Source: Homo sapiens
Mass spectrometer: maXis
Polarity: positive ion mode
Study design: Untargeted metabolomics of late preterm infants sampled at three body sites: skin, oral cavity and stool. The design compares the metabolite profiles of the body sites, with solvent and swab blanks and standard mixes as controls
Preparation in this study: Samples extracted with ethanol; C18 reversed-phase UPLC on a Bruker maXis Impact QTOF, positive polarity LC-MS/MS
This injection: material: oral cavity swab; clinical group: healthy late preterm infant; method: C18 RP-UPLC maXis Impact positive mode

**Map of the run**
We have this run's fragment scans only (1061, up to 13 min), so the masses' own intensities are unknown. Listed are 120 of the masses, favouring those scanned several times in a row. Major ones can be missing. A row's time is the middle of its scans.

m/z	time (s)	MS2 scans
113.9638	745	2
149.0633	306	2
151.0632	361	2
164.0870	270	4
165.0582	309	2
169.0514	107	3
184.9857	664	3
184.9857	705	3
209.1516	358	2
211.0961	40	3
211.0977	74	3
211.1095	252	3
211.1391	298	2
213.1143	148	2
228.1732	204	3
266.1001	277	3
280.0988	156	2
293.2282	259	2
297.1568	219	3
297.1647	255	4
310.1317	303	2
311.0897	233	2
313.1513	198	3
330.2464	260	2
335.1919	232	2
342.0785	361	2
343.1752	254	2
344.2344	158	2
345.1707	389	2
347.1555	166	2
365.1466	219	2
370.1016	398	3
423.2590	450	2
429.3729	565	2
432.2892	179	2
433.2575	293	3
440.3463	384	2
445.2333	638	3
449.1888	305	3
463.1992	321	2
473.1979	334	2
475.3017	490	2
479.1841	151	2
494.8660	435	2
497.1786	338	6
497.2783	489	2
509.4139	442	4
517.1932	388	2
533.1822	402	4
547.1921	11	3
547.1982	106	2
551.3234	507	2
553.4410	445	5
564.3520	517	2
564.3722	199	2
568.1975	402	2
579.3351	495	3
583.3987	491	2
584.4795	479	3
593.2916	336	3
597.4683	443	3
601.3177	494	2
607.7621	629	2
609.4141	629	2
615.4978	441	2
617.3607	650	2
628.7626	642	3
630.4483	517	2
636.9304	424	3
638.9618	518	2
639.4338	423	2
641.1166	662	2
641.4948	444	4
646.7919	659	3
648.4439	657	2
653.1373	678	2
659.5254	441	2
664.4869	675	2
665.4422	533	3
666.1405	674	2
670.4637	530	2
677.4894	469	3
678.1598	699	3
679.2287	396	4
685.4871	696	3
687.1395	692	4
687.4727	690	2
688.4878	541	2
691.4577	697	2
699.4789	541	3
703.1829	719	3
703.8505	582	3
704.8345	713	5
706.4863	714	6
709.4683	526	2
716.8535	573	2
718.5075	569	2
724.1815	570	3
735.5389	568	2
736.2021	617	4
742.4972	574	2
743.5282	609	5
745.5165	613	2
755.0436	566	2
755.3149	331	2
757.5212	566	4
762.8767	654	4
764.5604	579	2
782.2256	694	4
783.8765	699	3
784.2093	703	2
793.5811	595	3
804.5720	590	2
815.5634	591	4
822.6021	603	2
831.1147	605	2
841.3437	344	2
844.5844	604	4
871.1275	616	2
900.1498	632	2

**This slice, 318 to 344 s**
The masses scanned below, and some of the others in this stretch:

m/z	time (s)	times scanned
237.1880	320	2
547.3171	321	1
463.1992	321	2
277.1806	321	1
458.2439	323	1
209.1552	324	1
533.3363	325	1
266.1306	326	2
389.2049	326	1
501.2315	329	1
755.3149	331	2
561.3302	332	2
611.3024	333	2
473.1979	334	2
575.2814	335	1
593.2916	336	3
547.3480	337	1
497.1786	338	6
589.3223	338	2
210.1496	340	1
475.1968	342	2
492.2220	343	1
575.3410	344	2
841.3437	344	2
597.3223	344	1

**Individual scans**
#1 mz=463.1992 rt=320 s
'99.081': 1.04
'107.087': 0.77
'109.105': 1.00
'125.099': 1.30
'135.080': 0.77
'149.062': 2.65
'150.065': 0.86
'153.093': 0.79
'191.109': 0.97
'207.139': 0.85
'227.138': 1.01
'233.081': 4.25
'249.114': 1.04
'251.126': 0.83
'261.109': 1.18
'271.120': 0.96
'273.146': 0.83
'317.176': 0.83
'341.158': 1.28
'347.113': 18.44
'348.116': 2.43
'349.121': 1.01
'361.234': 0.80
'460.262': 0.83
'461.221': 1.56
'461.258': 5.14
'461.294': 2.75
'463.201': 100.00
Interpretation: Tentative composition C22H32NaO9+.
Assigned peaks: m/z 99.081 C6H11O+; m/z 107.087 C8H11+; m/z 135.080 C9H11O+; m/z 149.062 C9H9O2+; m/z 153.093 C9H13O2+; m/z 191.109 C12H15O2+; m/z 207.139 C13H19O2+; m/z 249.114 C14H17O4+; m/z 261.109 C13H18NaO4+; m/z 271.120 C13H19O6+ (loss of C9H13NaO3); m/z 347.113 C16H20NaO7+ (loss of C6H12O2)

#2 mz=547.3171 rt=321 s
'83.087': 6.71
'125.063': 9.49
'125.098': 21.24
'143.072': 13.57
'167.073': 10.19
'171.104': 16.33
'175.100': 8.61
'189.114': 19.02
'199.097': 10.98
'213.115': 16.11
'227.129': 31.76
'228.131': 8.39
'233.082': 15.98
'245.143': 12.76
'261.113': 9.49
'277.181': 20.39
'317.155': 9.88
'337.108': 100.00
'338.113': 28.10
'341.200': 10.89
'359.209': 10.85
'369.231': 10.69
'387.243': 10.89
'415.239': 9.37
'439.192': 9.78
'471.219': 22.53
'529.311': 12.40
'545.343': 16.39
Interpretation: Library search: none. Formula: undetermined. Precursor loses H2O to 529.311. By mass alone: 83.087 C6H11+.

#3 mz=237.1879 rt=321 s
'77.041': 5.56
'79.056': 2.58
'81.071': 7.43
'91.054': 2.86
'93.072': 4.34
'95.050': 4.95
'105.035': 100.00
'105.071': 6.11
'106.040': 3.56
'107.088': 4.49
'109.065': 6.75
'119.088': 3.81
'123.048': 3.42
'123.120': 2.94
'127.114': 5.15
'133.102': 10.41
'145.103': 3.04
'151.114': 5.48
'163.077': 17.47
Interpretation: C15H25O2+; most likely C15H24O2 as [M+H]+. No structure assigned.
Assigned peaks: m/z 81.071 C6H9+ (loss of C9H16O2); m/z 93.072 C7H9+ (loss of C8H16O2); m/z 95.050 C6H7O+ (loss of C9H18O); m/z 105.035 C7H5O+; m/z 105.071 C8H9+ (loss of C7H16O2); m/z 109.065 C7H9O+ (loss of C8H16O); m/z 127.114 C8H15O+ (loss of C7H10O); m/z 133.102 C10H13+ (loss of C5H12O2); m/z 151.114 C10H15O+ (loss of C5H10O)

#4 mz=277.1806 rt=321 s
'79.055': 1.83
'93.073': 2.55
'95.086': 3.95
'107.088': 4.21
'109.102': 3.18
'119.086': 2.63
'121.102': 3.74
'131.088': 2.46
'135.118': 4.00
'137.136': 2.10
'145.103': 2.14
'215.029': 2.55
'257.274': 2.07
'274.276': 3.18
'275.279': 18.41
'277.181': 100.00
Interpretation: Tentative composition C17H25O3+. A better scan would help confirm this.

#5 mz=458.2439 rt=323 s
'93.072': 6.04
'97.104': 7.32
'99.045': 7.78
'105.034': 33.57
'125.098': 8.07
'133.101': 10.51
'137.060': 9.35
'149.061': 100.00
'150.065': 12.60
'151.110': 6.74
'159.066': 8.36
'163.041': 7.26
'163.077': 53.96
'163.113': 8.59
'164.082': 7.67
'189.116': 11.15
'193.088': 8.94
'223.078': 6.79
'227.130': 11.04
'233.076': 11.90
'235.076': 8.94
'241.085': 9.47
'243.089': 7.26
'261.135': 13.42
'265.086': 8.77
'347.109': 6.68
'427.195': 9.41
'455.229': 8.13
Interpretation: Tentative composition C22H36NO9+. A better scan would help confirm this.
Assigned peaks: m/z 93.072 C7H9+; m/z 99.045 C5H7O2+; m/z 105.034 C7H5O+; m/z 125.098 C8H13O+; m/z 133.101 C10H13+; m/z 137.060 C8H9O2+; m/z 149.061 C9H9O2+; m/z 159.066 C7H11O4+; m/z 163.041 C9H7O3+; m/z 163.077 C10H11O2+; m/z 163.113 C11H15O+; m/z 223.078 C15H11O2+; m/z 235.076 C16H11O2+; m/z 241.085 C15H13O3+; m/z 243.089 C11H15O6+; m/z 261.135 C12H21O6+ (loss of C10H15NO3); m/z 427.195 C21H31O9+ (loss of CH5N)

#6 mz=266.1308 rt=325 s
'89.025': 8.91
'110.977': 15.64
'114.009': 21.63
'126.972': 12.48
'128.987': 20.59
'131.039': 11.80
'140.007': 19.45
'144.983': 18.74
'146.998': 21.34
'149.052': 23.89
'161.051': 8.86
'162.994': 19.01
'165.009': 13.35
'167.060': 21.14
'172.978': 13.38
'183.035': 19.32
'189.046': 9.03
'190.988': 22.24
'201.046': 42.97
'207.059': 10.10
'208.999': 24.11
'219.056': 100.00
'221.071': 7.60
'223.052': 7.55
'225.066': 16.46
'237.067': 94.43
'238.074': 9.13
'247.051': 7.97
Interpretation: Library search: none. Formula: undetermined. Precursor loses C3H9N to 207.059.

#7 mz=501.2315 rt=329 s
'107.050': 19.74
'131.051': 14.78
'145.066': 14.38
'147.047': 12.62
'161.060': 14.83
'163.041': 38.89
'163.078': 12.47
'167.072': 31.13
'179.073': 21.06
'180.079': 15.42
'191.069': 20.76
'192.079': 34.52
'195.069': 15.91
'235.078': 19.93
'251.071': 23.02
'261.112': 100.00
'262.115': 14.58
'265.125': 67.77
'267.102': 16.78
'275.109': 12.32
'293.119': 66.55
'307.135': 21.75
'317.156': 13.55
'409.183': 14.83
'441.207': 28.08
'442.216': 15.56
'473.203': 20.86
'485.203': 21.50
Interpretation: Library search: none. Candidate ion formulas, none certain: C28H37O6S+ 0.10. Precursor loses C2H4 to 473.203, C2H4O2 to 441.207.

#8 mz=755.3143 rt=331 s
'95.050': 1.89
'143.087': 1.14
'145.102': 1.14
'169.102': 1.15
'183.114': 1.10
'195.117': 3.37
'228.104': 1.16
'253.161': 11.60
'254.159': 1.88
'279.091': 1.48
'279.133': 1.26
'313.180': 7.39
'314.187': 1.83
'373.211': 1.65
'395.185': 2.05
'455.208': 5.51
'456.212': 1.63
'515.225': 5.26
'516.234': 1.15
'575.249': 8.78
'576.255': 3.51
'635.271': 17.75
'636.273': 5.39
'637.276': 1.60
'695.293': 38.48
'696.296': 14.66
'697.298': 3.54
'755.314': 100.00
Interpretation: Tentative composition C34H52NaO17+.
Assigned peaks: m/z 95.050 C6H7O+; m/z 253.161 C18H21O+; m/z 515.225 C26H36NaO9+; m/z 575.249 C28H40NaO11+ (loss of C6H12O6); m/z 755.314 C34H52NaO17+ precursor

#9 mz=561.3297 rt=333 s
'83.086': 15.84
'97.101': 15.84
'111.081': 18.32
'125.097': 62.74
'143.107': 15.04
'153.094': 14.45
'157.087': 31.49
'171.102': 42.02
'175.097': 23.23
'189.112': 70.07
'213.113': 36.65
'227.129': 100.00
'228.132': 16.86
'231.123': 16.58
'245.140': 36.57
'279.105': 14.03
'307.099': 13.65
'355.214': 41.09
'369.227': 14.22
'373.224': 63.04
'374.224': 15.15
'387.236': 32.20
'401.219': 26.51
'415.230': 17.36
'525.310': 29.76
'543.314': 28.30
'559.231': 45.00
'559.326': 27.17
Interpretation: Tentative composition C28H49O11+.
Assigned peaks: m/z 83.086 C6H11+; m/z 97.101 C7H13+; m/z 111.081 C7H11O+; m/z 125.097 C8H13O+; m/z 143.107 C8H15O2+; m/z 157.087 C8H13O3+; m/z 171.102 C9H15O3+; m/z 175.097 C8H15O4+; m/z 189.112 C9H17O4+; m/z 213.113 C11H17O4+; m/z 227.129 C12H19O4+; m/z 231.123 C11H19O5+; m/z 245.140 C12H21O5+; m/z 307.099 C19H15O4+; m/z 355.214 C19H31O6+; m/z 369.227 C20H33O6+ (loss of C8H16O5); m/z 373.224 C19H33O7+ (loss of C9H16O4); m/z 387.236 C20H35O7+ (loss of C8H14O4); m/z 401.219 C20H33O8+ (loss of C8H16O3); m/z 415.230 C21H35O8+ (loss of C7H14O3); m/z 525.310 C28H45O9+ (loss of 2 H2O); m/z 543.314 C28H47O10+ (loss of H2O)

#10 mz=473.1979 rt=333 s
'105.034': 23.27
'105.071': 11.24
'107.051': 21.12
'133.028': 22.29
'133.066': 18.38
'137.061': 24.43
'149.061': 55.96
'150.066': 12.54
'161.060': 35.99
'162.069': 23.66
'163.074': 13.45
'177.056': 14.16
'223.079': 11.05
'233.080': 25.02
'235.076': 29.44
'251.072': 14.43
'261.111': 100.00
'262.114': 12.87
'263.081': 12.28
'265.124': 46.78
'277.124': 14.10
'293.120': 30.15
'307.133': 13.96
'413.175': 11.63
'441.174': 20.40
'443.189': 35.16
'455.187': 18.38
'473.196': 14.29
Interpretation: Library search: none. Candidate ion formulas, none certain: C29H29O6+ 0.44. Precursor loses H2O to 455.187, CH2O to 443.189, CH4O to 441.174, C2H4O2 to 413.175.

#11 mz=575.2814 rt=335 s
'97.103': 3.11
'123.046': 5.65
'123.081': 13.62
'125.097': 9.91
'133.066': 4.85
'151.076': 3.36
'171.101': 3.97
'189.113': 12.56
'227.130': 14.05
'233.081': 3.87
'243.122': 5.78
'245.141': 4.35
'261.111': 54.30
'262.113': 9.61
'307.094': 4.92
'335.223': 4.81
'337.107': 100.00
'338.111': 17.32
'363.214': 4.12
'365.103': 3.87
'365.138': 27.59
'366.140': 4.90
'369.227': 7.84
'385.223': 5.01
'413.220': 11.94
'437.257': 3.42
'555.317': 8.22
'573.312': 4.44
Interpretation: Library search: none. Candidate ion formulas, none certain: C26H43N2O12+ 0.27.

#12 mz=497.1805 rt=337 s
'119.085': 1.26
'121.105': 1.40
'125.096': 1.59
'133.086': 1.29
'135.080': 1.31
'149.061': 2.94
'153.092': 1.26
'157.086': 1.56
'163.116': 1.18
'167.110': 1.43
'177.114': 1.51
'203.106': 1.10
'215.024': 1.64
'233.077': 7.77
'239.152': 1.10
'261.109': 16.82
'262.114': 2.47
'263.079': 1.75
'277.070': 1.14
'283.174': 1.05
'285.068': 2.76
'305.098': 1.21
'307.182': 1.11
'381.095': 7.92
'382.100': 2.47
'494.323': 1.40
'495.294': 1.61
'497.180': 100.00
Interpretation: C25H30NaO9+; most likely C25H30O9 as [M+Na]+. No structure assigned.
Assigned peaks: m/z 119.085 C9H11+; m/z 133.086 C6H13O3+; m/z 149.061 C9H9O2+; m/z 153.092 C9H13O2+; m/z 157.086 C8H13O3+; m/z 177.114 C8H17O4+; m/z 233.077 C11H14NaO4+; m/z 261.109 C13H18NaO4+; m/z 263.079 C10H15O8+; m/z 305.098 C14H18NaO6+ (loss of C11H12O3); m/z 381.095 C19H18NaO7+ (loss of C6H12O2); m/z 497.180 C25H30NaO9+ precursor

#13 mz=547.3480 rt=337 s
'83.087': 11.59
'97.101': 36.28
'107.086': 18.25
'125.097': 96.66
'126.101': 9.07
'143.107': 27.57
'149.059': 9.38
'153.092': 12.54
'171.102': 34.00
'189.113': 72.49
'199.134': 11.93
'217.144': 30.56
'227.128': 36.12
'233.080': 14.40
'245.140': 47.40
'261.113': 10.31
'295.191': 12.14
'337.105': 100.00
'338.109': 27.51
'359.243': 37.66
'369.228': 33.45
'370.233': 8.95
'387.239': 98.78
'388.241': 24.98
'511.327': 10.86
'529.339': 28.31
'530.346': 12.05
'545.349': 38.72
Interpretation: C28H51O10+; most likely C28H50O10 as [M+H]+. No structure assigned. A better scan would help confirm this.
Assigned peaks: m/z 83.087 C6H11+; m/z 97.101 C7H13+; m/z 107.086 C8H11+; m/z 125.097 C8H13O+; m/z 143.107 C8H15O2+; m/z 149.059 C9H9O2+; m/z 153.092 C9H13O2+; m/z 171.102 C9H15O3+; m/z 189.113 C9H17O4+; m/z 199.134 C11H19O3+; m/z 217.144 C11H21O4+; m/z 227.128 C12H19O4+; m/z 233.080 C13H13O4+; m/z 245.140 C12H21O5+; m/z 261.113 C15H17O4+; m/z 295.191 C17H27O4+; m/z 359.243 C19H35O6+ (loss of C9H16O4); m/z 369.228 C20H33O6+ (loss of C8H18O4); m/z 387.239 C20H35O7+ (loss of C8H16O3); m/z 511.327 C28H47O8+ (loss of 2 H2O); m/z 529.339 C28H49O9+ (loss of H2O)

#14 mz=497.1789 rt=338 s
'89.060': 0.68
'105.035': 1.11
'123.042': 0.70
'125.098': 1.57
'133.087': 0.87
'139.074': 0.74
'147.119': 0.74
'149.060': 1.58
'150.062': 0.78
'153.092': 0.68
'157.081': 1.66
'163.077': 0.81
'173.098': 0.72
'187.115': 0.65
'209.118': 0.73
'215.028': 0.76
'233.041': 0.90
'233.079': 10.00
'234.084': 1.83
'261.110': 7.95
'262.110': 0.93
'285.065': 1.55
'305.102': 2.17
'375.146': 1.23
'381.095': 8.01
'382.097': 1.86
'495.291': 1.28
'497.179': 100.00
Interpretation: C25H30NaO9+; most likely C25H30O9 as [M+Na]+. No structure assigned.
Assigned peaks: m/z 89.060 C4H9O2+; m/z 105.035 C7H5O+; m/z 123.042 C5H8NaO2+; m/z 125.098 C8H13O+; m/z 133.087 C6H13O3+; m/z 147.119 C11H15+; m/z 149.060 C9H9O2+; m/z 153.092 C9H13O2+; m/z 163.077 C10H11O2+; m/z 173.098 C12H13O+; m/z 209.118 C12H17O3+; m/z 381.095 C19H18NaO7+ (loss of C6H12O2); m/z 497.179 C25H30NaO9+ precursor

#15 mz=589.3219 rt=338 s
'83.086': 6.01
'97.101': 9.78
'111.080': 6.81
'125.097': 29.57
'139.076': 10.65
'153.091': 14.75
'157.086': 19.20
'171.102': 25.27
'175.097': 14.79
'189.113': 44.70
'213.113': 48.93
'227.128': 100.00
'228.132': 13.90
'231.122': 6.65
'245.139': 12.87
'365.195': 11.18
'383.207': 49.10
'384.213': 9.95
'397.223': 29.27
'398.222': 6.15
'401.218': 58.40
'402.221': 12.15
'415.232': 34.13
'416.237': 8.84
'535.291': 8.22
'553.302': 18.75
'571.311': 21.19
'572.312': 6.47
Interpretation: Tentative composition C29H49O12+.
Assigned peaks: m/z 83.086 C6H11+; m/z 97.101 C7H13+; m/z 111.080 C7H11O+; m/z 125.097 C8H13O+; m/z 139.076 C8H11O2+; m/z 153.091 C9H13O2+; m/z 157.086 C8H13O3+; m/z 171.102 C9H15O3+; m/z 175.097 C8H15O4+; m/z 189.113 C9H17O4+; m/z 213.113 C11H17O4+; m/z 227.128 C12H19O4+; m/z 231.122 C11H19O5+; m/z 245.139 C12H21O5+; m/z 365.195 C20H29O6+; m/z 383.207 C20H31O7+; m/z 397.223 C21H33O7+ (loss of C8H16O5); m/z 401.218 C20H33O8+ (loss of C9H16O4); m/z 415.232 C21H35O8+ (loss of C8H14O4); m/z 535.291 C29H43O9+ (loss of 3 H2O); m/z 553.302 C29H45O10+ (loss of 2 H2O); m/z 571.311 C29H47O11+ (loss of H2O)

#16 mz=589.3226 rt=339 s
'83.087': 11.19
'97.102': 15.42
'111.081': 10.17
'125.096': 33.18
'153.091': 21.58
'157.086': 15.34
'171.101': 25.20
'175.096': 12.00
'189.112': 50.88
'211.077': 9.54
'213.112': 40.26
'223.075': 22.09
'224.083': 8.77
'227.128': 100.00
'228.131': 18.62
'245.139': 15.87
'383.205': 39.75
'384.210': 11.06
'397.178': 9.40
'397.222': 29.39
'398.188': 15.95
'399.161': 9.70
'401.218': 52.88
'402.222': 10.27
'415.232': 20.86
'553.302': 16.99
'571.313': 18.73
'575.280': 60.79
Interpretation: Tentative composition C29H49O12+. This ion alone may not settle the call.
Assigned peaks: m/z 83.087 C6H11+; m/z 97.102 C7H13+; m/z 111.081 C7H11O+; m/z 125.096 C8H13O+; m/z 153.091 C9H13O2+; m/z 157.086 C8H13O3+; m/z 171.101 C9H15O3+; m/z 175.096 C8H15O4+; m/z 189.112 C9H17O4+; m/z 211.077 C14H11O2+; m/z 213.112 C11H17O4+; m/z 223.075 C15H11O2+; m/z 227.128 C12H19O4+; m/z 245.139 C12H21O5+; m/z 383.205 C20H31O7+; m/z 397.222 C21H33O7+ (loss of C8H16O5); m/z 401.218 C20H33O8+ (loss of C9H16O4); m/z 415.232 C21H35O8+ (loss of C8H14O4); m/z 553.302 C29H45O10+ (loss of 2 H2O); m/z 571.313 C29H47O11+ (loss of H2O)

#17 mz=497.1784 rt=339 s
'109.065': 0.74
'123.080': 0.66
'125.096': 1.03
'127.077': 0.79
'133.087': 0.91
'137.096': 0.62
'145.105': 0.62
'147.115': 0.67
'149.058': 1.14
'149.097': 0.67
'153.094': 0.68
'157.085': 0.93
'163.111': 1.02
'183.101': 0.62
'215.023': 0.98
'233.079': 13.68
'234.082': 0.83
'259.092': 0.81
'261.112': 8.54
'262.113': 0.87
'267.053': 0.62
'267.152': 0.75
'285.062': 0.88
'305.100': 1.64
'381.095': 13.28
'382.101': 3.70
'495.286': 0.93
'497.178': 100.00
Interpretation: C25H30NaO9+; most likely C25H30O9 as [M+Na]+. No structure assigned.
Assigned peaks: m/z 109.065 C7H9O+; m/z 125.096 C8H13O+; m/z 127.077 C7H11O2+; m/z 133.087 C6H13O3+; m/z 149.097 C10H13O+; m/z 259.092 C13H16NaO4+; m/z 267.053 C12H11O7+; m/z 285.062 C12H13O8+; m/z 381.095 C19H18NaO7+ (loss of C6H12O2); m/z 497.178 C25H30NaO9+ precursor

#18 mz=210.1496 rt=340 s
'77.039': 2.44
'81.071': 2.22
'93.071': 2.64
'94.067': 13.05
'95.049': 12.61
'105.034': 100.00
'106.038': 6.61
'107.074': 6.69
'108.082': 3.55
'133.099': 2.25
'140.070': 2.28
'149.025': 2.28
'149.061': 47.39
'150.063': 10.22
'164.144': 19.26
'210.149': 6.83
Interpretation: Tentative composition C12H20NO2+.
Assigned peaks: m/z 94.067 C6H8N+ (loss of C6H12O2); m/z 95.049 C6H7O+ (loss of C6H13NO); m/z 105.034 C7H5O+; m/z 164.144 C11H18N+ (loss of CH2O2); m/z 210.149 C12H20NO2+ precursor

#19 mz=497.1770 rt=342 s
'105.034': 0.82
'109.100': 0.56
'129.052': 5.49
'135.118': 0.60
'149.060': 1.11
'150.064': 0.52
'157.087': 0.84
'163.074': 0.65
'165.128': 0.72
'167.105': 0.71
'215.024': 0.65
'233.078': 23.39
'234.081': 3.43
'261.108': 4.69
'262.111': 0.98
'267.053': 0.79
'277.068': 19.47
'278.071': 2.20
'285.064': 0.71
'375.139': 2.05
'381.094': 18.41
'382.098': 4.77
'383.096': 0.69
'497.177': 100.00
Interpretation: C25H30NaO9+; most likely C25H30O9 as [M+Na]+. No structure assigned. Likely class: Benzene and substituted derivatives.
Assigned peaks: m/z 129.052 C4H10NaO3+; m/z 149.060 C9H9O2+; m/z 233.078 C11H14NaO4+; m/z 261.108 C13H18NaO4+; m/z 277.068 C12H14NaO6+; m/z 375.139 C18H24NaO7+ (loss of C7H6O2); m/z 381.094 C19H18NaO7+ (loss of C6H12O2); m/z 497.177 C25H30NaO9+ precursor

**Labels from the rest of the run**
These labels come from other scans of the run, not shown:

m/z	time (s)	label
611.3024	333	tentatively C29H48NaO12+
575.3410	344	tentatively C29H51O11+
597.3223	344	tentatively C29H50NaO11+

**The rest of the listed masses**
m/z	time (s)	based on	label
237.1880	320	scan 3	probably C15H24O2 [M+H]+
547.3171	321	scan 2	unassigned
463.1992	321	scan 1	tentatively C22H32NaO9+
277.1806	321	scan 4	tentatively C17H25O3+
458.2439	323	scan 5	tentatively C22H36NO9+
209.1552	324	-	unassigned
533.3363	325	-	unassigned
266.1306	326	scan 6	unassigned
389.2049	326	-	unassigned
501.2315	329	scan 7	unassigned
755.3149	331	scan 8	tentatively C34H52NaO17+
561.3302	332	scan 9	tentatively C28H49O11+
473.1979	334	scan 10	unassigned
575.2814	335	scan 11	unassigned
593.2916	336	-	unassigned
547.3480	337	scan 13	probably C28H50O10 [M+H]+
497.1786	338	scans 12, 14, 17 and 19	probably C25H30O9 [M+Na]+
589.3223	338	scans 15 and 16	tentatively C29H49O12+
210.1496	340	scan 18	tentatively C12H20NO2+
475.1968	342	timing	probably [M+H]+ of the molecule that gives 497.1786 (C25H30O9)
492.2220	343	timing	probably [M+NH4]+ of the molecule that gives 497.1786 (C25H30O9)
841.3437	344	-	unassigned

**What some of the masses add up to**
- At 338 s, 3 masses probably come from one molecule, C25H30O9: 497.1786 [M+Na]+, 475.1968 [M+H]+ and 492.2220 [M+NH4]+.